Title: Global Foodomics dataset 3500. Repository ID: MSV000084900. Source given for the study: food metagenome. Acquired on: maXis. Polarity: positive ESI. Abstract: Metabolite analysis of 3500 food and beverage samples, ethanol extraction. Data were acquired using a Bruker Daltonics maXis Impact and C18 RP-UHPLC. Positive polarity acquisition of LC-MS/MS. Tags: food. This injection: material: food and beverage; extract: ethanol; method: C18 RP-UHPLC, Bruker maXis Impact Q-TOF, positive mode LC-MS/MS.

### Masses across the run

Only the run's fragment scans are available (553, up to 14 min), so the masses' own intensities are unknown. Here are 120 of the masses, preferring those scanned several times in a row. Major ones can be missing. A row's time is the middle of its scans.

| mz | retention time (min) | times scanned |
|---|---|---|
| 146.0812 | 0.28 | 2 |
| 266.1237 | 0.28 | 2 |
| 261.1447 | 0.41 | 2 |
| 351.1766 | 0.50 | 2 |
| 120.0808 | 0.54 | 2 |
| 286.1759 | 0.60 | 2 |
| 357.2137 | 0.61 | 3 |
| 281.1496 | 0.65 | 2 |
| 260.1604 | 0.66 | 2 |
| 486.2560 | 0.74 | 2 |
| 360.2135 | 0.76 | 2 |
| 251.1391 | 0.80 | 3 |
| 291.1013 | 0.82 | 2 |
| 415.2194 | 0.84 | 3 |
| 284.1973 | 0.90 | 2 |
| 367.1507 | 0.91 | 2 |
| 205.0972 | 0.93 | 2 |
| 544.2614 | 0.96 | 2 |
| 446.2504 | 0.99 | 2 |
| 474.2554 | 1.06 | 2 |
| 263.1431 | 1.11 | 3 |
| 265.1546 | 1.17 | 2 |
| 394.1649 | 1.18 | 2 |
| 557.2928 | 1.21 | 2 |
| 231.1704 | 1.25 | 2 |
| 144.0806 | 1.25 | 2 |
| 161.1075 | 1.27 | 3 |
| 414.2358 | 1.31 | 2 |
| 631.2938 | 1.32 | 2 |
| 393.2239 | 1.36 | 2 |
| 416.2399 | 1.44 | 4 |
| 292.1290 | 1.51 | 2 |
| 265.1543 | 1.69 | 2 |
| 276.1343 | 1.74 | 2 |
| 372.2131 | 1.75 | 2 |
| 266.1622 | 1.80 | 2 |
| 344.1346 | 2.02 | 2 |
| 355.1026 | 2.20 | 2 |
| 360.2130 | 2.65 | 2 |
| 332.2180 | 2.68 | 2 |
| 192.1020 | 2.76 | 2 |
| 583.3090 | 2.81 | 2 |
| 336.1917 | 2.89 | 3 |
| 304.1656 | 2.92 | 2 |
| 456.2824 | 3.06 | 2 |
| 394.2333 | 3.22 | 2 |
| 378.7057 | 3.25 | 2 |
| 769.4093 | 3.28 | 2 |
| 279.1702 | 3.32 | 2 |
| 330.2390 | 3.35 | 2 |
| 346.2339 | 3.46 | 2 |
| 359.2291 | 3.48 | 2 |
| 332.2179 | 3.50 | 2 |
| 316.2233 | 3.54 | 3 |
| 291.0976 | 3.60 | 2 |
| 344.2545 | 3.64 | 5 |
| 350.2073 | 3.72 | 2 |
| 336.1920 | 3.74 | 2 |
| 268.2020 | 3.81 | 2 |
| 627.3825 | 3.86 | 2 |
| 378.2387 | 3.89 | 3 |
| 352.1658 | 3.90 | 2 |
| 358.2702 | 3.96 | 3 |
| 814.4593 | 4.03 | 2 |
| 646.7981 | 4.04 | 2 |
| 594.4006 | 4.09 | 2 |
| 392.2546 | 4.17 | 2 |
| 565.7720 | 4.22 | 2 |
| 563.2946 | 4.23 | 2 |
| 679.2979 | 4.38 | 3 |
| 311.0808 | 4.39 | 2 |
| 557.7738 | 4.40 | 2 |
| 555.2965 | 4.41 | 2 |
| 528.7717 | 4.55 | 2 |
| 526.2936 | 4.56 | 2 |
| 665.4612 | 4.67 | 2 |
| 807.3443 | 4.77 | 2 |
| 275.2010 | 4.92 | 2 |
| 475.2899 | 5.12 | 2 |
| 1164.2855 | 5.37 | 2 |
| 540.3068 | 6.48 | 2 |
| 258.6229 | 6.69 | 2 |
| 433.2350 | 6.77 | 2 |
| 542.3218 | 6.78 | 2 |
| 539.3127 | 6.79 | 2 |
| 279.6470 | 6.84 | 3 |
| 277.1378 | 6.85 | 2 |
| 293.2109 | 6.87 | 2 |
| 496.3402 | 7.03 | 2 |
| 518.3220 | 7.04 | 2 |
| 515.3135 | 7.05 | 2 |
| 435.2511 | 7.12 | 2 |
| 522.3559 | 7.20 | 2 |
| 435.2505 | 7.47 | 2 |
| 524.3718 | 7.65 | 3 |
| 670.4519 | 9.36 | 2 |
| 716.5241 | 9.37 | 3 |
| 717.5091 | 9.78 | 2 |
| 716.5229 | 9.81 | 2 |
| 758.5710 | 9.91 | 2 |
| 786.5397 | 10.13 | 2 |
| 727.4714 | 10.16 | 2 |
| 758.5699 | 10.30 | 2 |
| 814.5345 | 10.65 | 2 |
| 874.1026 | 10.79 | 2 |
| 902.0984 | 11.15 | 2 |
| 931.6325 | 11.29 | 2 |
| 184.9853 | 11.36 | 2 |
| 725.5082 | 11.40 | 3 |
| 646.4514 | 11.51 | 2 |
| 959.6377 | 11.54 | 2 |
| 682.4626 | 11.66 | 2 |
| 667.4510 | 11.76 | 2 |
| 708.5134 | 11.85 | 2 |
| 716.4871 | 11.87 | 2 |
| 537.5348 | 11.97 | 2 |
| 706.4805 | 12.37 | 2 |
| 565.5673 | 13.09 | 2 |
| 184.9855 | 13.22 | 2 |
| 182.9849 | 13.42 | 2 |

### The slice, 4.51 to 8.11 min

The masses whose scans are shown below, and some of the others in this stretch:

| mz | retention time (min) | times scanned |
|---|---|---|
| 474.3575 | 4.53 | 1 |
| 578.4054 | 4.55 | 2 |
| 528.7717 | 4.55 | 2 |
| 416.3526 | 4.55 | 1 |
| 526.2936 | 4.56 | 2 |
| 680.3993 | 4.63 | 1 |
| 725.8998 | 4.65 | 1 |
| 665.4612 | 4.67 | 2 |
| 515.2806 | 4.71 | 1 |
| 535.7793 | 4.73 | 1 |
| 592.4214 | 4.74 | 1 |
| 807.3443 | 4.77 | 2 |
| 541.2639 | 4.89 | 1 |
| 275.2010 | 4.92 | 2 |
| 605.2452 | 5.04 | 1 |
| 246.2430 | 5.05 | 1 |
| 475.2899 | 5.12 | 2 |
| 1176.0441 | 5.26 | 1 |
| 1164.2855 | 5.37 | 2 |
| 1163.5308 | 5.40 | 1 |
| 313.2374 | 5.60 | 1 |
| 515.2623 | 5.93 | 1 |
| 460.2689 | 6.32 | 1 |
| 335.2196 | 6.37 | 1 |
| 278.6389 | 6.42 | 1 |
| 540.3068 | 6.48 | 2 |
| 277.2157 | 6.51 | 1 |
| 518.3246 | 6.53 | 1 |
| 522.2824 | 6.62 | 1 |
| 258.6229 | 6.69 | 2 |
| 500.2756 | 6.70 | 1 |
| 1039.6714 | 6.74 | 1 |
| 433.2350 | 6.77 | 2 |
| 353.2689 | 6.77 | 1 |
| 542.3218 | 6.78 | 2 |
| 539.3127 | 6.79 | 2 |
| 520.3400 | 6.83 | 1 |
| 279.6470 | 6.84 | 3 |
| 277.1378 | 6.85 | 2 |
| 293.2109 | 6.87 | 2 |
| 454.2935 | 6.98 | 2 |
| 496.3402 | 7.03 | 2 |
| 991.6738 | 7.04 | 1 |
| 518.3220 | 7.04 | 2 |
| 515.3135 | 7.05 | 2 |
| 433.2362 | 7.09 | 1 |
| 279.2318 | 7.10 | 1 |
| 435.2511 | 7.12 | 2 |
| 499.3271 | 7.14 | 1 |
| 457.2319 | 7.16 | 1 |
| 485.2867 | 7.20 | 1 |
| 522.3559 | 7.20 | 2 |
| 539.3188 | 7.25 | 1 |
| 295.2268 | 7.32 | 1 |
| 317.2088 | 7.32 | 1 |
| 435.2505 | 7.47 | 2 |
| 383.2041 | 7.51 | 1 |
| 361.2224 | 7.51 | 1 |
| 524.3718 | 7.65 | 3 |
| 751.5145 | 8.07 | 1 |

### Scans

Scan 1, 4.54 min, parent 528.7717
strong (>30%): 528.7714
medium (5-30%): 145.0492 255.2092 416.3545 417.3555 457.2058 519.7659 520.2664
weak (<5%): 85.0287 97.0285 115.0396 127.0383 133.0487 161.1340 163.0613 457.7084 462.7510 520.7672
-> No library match. No confident formula. Low-mass fragments fit 115.0396 C5H7O3+, 97.0285 C5H5O2+, 85.0287 C4H5O2+.

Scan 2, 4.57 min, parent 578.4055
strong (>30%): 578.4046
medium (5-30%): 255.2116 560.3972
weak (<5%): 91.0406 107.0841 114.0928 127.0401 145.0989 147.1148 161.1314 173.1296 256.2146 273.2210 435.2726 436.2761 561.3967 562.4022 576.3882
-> The ion is C33H56NO7+. Class: Steroids and steroid derivatives. A better scan would help confirm this.
Peaks:
  578.4046: C33H56NO7+ precursor
  435.2726: C25H39O6+
  273.2210: C19H29O+
  255.2116: C19H27+
  161.1314: C12H17+

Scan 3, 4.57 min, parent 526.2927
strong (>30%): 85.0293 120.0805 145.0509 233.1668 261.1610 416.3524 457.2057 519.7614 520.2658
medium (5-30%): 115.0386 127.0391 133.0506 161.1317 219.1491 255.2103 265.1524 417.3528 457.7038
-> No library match. No confident formula. Low-mass fragments fit 145.0509 C7H5N4+, 133.0506 C6H5N4+, 127.0391 C6H7O3+, 120.0805 C8H10N+, 115.0386 C5H7O3+.

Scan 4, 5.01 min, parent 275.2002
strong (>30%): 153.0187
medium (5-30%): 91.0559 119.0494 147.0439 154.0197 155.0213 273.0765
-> The ion is C18H27O2+. A better scan would help confirm this. Some main peaks are unassigned, so the spectrum may be mixed.

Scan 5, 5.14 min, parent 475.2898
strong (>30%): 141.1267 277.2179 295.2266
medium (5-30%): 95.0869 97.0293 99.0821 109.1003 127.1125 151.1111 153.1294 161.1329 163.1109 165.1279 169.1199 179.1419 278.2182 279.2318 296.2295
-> Ion formula probably C24H43O9+. A better scan would help confirm this.
Peaks:
  295.2266: C18H31O3+
  279.2318: C18H31O2+
  165.1279: C11H17O+
  163.1109: C11H15O+
  161.1329: C12H17+
  151.1111: C10H15O+
  141.1267: C9H17O+
  127.1125: C8H15O+
  109.1003: C8H13+
  97.0293: C5H5O2+

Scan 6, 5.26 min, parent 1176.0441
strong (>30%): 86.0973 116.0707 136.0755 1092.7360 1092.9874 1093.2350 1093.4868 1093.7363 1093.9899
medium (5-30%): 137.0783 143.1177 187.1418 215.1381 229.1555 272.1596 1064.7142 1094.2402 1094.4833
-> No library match. No confident formula. Low-mass fragments fit 143.1177 C7H15N2O+, 136.0755 C8H10NO+, 116.0707 C5H10NO2+.

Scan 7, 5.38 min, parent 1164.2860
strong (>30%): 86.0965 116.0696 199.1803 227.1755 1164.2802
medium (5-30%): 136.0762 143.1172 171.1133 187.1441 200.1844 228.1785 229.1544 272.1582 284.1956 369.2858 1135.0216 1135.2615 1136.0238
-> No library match. No confident formula. Low-mass fragments fit 136.0762 C8H10NO+, 86.0965 C5H12N+.

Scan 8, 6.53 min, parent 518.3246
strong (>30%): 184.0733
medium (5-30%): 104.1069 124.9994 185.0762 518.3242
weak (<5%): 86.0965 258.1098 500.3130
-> lysophosphatidylcholine; LPC 18:3; C26H48NO7P; [M+H]+. The chain is known only by its carbons and double bonds.
Peaks:
  518.3242: C26H49NO7P+ precursor
  184.0733: C5H15NO4P+
  124.9994: C2H6O4P+
  104.1069: C5H14NO+
  86.0965: C5H12N+

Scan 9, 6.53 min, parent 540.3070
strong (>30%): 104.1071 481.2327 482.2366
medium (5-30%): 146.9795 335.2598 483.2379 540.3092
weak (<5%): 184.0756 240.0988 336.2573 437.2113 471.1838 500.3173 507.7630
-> Comes out with scan 8, and together they fit one molecule, C26H48NO7P, as [M+H]+ there and [M+Na]+ here. So this ion is probably C26H48NNaO7P+.
Peaks:
  540.3092: C26H48NNaO7P+ precursor
  481.2327: C23H39NaO7P+ (C3H9N lost)
  335.2598: C24H33N+•
  184.0756: C12H10NO+
  104.1071: C5H14NO+

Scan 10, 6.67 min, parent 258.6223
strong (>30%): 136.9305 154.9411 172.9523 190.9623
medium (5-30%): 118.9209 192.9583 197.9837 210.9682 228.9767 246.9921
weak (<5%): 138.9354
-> Reads as inorganic or metal-containing ion.

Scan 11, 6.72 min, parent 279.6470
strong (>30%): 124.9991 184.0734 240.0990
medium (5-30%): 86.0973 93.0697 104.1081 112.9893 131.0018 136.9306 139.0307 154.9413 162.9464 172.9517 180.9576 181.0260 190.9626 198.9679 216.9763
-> Reads as inorganic or metal-containing ion. A better scan would help confirm this.

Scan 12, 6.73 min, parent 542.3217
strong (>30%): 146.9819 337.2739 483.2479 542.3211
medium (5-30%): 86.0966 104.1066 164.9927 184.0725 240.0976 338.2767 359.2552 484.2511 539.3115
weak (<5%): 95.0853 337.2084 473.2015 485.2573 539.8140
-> Likely formula C26H50NO7P ([M+Na]+, ion C26H50NNaO7P+). Class: Glycerophospholipids.
Peaks:
  542.3211: C26H50NNaO7P+ precursor
  483.2479: C23H41NaO7P+ (C3H9N lost)
  359.2552: C21H36NaO3+
  337.2739: C21H37O3+
  164.9927: C2H7NaO5P+
  146.9819: C2H5NaO4P+
  104.1066: C5H14NO+
  86.0966: C5H12N+

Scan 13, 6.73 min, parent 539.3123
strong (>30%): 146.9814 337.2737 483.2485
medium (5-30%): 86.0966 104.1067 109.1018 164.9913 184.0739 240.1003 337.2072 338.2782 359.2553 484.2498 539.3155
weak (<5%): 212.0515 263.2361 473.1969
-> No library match. No confident formula. Mass differences fit C4H8 to 483.2485. Low-mass fragments fit 104.1067 C5H14NO+, 86.0966 C5H12N+.

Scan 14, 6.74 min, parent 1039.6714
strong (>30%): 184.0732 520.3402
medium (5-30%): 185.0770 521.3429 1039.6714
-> Appears at about the same time as scan 12, and the two masses fit one molecule, C26H50NO7P, as [M+Na]+ there and [2M+H]+ here. The ion is then C52H101N2O14P2+.
Peaks:
  1039.6714: C52H101N2O14P2+ precursor
  184.0732: C5H15NO4P+

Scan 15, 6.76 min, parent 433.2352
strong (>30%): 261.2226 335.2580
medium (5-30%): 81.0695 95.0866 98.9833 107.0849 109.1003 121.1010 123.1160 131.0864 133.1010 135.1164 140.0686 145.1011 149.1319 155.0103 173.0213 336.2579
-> Tentatively the lipid LPA 18:3 (C21H37O7P, [M+H]+).
Peaks:
  335.2580: C21H35O3+ (H3PO4 lost)
  173.0213: C3H10O6P+
  155.0103: C3H8O5P+
  149.1319: C11H17+
  145.1011: C11H13+
  135.1164: C10H15+
  133.1010: C10H13+
  131.0864: C10H11+
  123.1160: C9H15+
  121.1010: C9H13+
  109.1003: C8H13+
  107.0849: C8H11+
  98.9833: H4O4P+
  81.0695: C6H9+

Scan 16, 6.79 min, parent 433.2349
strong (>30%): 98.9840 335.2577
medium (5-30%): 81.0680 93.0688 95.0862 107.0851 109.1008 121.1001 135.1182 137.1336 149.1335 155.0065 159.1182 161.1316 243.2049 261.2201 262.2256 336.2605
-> Likely formula C21H37O7P ([M+H]+, ion C21H38O7P+). Class: Glycerophospholipids. A better scan would help confirm this.
Peaks:
  335.2577: C21H35O3+ (H3PO4 lost)
  261.2201: C18H29O+
  161.1316: C12H17+
  109.1008: C8H13+
  107.0851: C8H11+
  98.9840: H4O4P+
  95.0862: C7H11+
  93.0688: C7H9+

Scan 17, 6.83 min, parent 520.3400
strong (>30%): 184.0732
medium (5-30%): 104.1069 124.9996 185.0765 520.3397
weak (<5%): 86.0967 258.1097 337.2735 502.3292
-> Comes out with scan 12, and together they fit one molecule, C26H50NO7P, as [M+Na]+ there and [M+H]+ here. Fragments are those of a lysophosphatidylcholine. Mass fits LPC 18:2, C26H50NO7P, as [M+H]+.
Peaks:
  520.3397: C26H51NO7P+ precursor
  502.3292: C26H49NO6P+ (H2O lost)
  184.0732: C5H15NO4P+
  124.9996: C2H6O4P+
  104.1069: C5H14NO+

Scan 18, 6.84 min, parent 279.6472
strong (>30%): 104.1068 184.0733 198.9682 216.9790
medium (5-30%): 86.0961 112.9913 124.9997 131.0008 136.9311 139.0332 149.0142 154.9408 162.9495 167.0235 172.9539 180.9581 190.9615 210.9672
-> Reads as inorganic or metal-containing ion. A better scan would help confirm this.

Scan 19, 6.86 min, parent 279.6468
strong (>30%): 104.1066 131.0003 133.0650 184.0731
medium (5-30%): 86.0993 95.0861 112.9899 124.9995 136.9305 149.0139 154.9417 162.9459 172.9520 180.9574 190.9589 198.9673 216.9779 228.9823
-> Reads as inorganic or metal-containing ion. A better scan would help confirm this.

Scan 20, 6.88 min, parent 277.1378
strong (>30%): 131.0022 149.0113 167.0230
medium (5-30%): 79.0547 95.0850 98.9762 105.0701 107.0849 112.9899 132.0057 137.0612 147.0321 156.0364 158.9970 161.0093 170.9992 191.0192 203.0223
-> Probably not a sample metabolite as such: calcium adduct ion, CaC11H27NO2S+.

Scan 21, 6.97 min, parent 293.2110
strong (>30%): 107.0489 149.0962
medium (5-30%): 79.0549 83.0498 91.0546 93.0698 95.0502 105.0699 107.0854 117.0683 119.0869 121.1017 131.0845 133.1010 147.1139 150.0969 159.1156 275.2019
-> Likely formula C18H28O3 ([M+H]+, ion C18H29O3+).
Peaks:
  149.0962: C10H13O+
  133.1010: C10H13+
  131.0845: C10H11+
  121.1017: C9H13+
  107.0854: C8H11+
  107.0489: C7H7O+
  105.0699: C8H9+
  93.0698: C7H9+
  91.0546: C7H7+
  83.0498: C5H7O+
  79.0549: C6H7+

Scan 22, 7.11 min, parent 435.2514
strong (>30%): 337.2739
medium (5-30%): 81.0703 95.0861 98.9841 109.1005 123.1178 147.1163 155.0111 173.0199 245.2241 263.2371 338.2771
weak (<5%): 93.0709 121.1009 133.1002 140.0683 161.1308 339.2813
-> Tentatively the lipid LPA 18:2 (C21H39O7P, [M+H]+).
Peaks:
  337.2739: C21H37O3+ (H3PO4 lost)
  263.2371: C18H31O+
  173.0199: C3H10O6P+
  155.0111: C3H8O5P+
  147.1163: C11H15+
  133.1002: C10H13+
  121.1009: C9H13+
  109.1005: C8H13+
  98.9841: H4O4P+
  95.0861: C7H11+
  81.0703: C6H9+

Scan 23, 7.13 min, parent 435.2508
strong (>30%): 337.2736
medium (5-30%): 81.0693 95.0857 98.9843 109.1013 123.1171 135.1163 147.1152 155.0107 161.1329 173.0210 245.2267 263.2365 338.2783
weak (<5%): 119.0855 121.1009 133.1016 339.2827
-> Tentatively the lipid LPA 18:2 (C21H39O7P, [M+H]+).
Peaks:
  337.2736: C21H37O3+ (H3PO4 lost)
  263.2365: C18H31O+
  245.2267: C18H29+
  173.0210: C3H10O6P+
  161.1329: C12H17+
  155.0107: C3H8O5P+
  135.1163: C10H15+
  133.1016: C10H13+
  123.1171: C9H15+
  121.1009: C9H13+
  119.0855: C9H11+
  109.1013: C8H13+
  98.9843: H4O4P+
  95.0857: C7H11+
  81.0693: C6H9+

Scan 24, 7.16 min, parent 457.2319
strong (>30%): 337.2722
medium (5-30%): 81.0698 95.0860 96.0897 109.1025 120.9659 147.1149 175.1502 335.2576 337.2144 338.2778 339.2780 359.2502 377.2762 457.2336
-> Comes out with scan 22, and together they fit one molecule, C21H39O7P, as [M+H]+ there and [M+Na]+ here. Likely the lipid LPA 18:2 (C21H39O7P, [M+Na]+).
Peaks:
  457.2336: C21H39NaO7P+ precursor
  337.2722: C19H38NaO3+
  337.2144: C16H34O5P+
  95.0860: C7H11+
  81.0698: C6H9+

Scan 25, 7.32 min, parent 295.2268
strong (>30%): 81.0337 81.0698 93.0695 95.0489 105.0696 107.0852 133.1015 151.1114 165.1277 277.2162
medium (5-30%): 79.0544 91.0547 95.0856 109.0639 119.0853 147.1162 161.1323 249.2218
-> Tentatively the lipid FA 18:3;O (C18H30O3, [M+H]+).
Peaks:
  277.2162: C18H29O2+ (H2O lost)
  249.2218: C17H29O+ (CH2O2 lost)
  165.1277: C11H17O+
  161.1323: C12H17+
  151.1114: C10H15O+
  147.1162: C11H15+
  133.1015: C10H13+
  119.0853: C9H11+
  109.0639: C7H9O+
  107.0852: C8H11+
  105.0696: C8H9+
  95.0856: C7H11+
  95.0489: C6H7O+
  93.0695: C7H9+
  91.0547: C7H7+
  81.0698: C6H9+
  81.0337: C5H5O+
  79.0544: C6H7+

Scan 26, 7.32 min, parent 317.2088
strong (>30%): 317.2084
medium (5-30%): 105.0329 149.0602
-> Elutes with scan 25, and together they fit one molecule, C18H30O3, as [M+H]+ there and [M+Na]+ here. Tentatively the lipid FA 18:3;O (C18H30O3, [M+Na]+). This ion alone may not settle the call.
Peaks:
  317.2084: C18H30NaO3+ precursor
  149.0602: C9H9O2+
  105.0329: C7H5O+

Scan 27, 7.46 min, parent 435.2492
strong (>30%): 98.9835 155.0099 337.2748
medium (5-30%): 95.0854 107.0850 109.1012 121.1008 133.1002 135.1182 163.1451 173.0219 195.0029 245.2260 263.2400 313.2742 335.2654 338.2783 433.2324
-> Tentatively the lipid LPA 18:2 (C21H39O7P, [M+H]+).
Peaks:
  337.2748: C21H37O3+ (H3PO4 lost)
  313.2742: C19H37O3+
  245.2260: C18H29+
  155.0099: C3H8O5P+
  133.1002: C10H13+
  121.1008: C9H13+
  109.1012: C8H13+
  107.0850: C8H11+
  98.9835: H4O4P+
  95.0854: C7H11+

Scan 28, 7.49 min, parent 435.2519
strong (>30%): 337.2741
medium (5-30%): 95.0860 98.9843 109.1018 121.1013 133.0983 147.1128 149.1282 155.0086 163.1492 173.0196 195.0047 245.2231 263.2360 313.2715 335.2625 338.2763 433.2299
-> Likely the lipid LPA 18:2 (C21H39O7P, [M+H]+).
Peaks:
  337.2741: C21H37O3+ (H3PO4 lost)
  263.2360: C18H31O+
  195.0047: C5H8O6P+
  121.1013: C9H13+
  109.1018: C8H13+
  98.9843: H4O4P+
  95.0860: C7H11+

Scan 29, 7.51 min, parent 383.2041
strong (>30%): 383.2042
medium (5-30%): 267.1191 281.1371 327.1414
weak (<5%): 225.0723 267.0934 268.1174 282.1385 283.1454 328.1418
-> [M+Na]+ of C18H32O7, probably Tributyl citrate, CCCCOC(=O)CC(O)(CC(=O)OCCCC)C(=O)OCCCC. Class: Carboxylic acids and derivatives.
Possible structures for C18H32O7 [M+Na]+ (probability):
  Tributyl citrate, CCCCOC(=O)CC(O)(CC(=O)OCCCC)C(=O)OCCCC (0.85)
  tris(2-methylpropyl) 2-hydroxypropane-1,2,3-tricarboxylate, CC(C)COC(=O)CC(O)(CC(=O)OCC(C)C)C(=O)OCC(C)C (0.06)
  not listed (0.09)
Peaks:
  383.2042: C18H32NaO7+ precursor
  327.1414: C14H24NaO7+ (C4H8 lost)
  281.1371: C15H21O5+
  267.1191: C12H20NaO5+
  225.0723: C9H14NaO5+

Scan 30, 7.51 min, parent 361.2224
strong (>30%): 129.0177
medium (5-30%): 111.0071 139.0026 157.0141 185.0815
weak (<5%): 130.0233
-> Elutes with scan 29, and together they fit one molecule, C18H32O7, as [M+Na]+ there and [M+H]+ here. Putatively Tributyl citrate (C18H32O7, [M+H]+): O(CCCC)C(=O)CC(O)(CC(=O)OCCCC)C(=O)OCCCC. Class: Organic acids and derivatives > Carboxylic acids and derivatives.
Peaks:
  185.0815: C9H13O4+
  129.0177: C5H5O4+
  111.0071: C5H3O3+

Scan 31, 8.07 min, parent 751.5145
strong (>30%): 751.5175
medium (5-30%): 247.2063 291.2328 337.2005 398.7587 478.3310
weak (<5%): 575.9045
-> Ion formula probably C41H75NaO8P+. What was isolated is the M+2 isotope of that ion.

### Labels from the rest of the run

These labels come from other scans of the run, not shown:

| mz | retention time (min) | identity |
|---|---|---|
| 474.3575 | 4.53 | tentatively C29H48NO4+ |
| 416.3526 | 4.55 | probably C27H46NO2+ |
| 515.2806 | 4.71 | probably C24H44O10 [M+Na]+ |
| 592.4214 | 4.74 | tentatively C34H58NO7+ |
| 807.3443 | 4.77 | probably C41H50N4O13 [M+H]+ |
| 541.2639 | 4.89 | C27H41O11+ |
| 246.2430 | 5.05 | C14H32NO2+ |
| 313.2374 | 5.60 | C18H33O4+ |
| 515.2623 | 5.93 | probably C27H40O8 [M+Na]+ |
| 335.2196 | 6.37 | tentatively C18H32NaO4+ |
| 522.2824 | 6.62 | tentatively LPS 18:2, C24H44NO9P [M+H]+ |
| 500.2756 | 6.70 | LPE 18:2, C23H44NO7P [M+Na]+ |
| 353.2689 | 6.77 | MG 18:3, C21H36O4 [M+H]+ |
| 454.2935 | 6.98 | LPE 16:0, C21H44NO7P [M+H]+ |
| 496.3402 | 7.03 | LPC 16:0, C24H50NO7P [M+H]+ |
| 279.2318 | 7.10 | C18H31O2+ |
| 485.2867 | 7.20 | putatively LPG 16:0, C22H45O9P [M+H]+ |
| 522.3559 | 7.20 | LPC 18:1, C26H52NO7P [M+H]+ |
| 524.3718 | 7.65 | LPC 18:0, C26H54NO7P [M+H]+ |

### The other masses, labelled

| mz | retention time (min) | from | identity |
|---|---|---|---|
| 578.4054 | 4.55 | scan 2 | probably C33H56NO7+ |
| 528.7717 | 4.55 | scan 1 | unassigned |
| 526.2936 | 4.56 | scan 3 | unassigned |
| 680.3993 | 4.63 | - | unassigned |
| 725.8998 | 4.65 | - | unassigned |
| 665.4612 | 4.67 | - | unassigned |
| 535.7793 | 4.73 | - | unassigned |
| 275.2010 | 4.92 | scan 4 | probably C18H27O2+ (the spectrum may be mixed) |
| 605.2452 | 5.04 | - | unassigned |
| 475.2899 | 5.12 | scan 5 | tentatively C24H43O9+ |
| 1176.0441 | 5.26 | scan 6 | unassigned |
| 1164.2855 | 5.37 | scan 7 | unassigned |
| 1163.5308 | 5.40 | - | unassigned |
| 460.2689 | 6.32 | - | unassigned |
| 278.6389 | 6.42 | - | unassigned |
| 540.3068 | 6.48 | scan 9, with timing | probably [M+Na]+ of the molecule that gives 518.3246 (LPC 18:3) |
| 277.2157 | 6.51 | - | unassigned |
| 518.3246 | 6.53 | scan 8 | LPC 18:3, C26H48NO7P [M+H]+ |
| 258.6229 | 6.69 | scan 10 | probably an inorganic or metal-containing ion |
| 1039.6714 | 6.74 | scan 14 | tentatively C52H101N2O14P2+ |
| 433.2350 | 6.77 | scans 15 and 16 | tentatively LPA 18:3, C21H37O7P [M+H]+ |
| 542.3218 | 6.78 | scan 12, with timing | probably [M+Na]+ of the molecule that gives 520.3400 (LPC 18:2) |
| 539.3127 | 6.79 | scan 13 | unassigned |
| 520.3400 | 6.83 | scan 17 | LPC 18:2, C26H50NO7P [M+H]+ |
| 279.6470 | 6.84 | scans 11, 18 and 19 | probably an inorganic or metal-containing ion |
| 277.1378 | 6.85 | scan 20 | probably a calcium adduct ion |
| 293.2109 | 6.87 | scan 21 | probably C18H28O3 [M+H]+ |
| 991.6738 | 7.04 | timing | probably [2M+H]+ of the molecule that gives 496.3402 (LPC 16:0) |
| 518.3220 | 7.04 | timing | probably [M+Na]+ of the molecule that gives 496.3402 (LPC 16:0) |
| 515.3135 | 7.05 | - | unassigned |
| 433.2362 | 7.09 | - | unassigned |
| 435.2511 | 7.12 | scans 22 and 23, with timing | probably [M+H]+ of the molecule that gives 457.2319 (likely LPA 18:2) |
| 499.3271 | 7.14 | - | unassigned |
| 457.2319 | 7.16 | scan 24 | likely LPA 18:2, C21H39O7P [M+Na]+ |
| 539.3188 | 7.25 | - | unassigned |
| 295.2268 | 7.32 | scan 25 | tentatively FA 18:3;O, C18H30O3 [M+H]+ |
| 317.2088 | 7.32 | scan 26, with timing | probably [M+Na]+ of the molecule that gives 295.2268 (tentatively FA 18:3;O) |
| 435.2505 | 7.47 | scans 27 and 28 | likely LPA 18:2, C21H39O7P [M+H]+ |
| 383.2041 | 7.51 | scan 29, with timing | probably [M+Na]+ of the molecule that gives 361.2224 (putatively Tributyl citrate), usually a lab contaminant |
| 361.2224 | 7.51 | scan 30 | putatively Tributyl citrate, C18H32O7 [M+H]+, usually a lab contaminant |
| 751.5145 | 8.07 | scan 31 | perhaps an isotope peak of C41H75NaO8P+ |

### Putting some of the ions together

- At 6.53 min, 2 masses probably come from one molecule, LPC 18:3 (C26H48NO7P): 518.3246 [M+H]+ and 540.3068 [M+Na]+.
- At 6.83 min, 2 masses probably come from one molecule, LPC 18:2 (C26H50NO7P): 520.3400 [M+H]+ and 542.3218 [M+Na]+.
- At 7.03 min, 3 masses probably come from one molecule, LPC 16:0 (C24H50NO7P): 496.3402 [M+H]+, 518.3220 [M+Na]+ and 991.6738 [2M+H]+.
- At 7.16 min, 2 masses probably come from one molecule, likely LPA 18:2 (C21H39O7P): 457.2319 [M+Na]+ and 435.2511 [M+H]+.
- At 7.32 min, 2 masses probably come from one molecule, tentatively FA 18:3;O (C18H30O3): 295.2268 [M+H]+ and 317.2088 [M+Na]+.
- At 7.51 min, 2 masses probably come from one molecule, putatively Tributyl citrate (C18H32O7), usually a lab contaminant: 361.2224 [M+H]+ and 383.2041 [M+Na]+.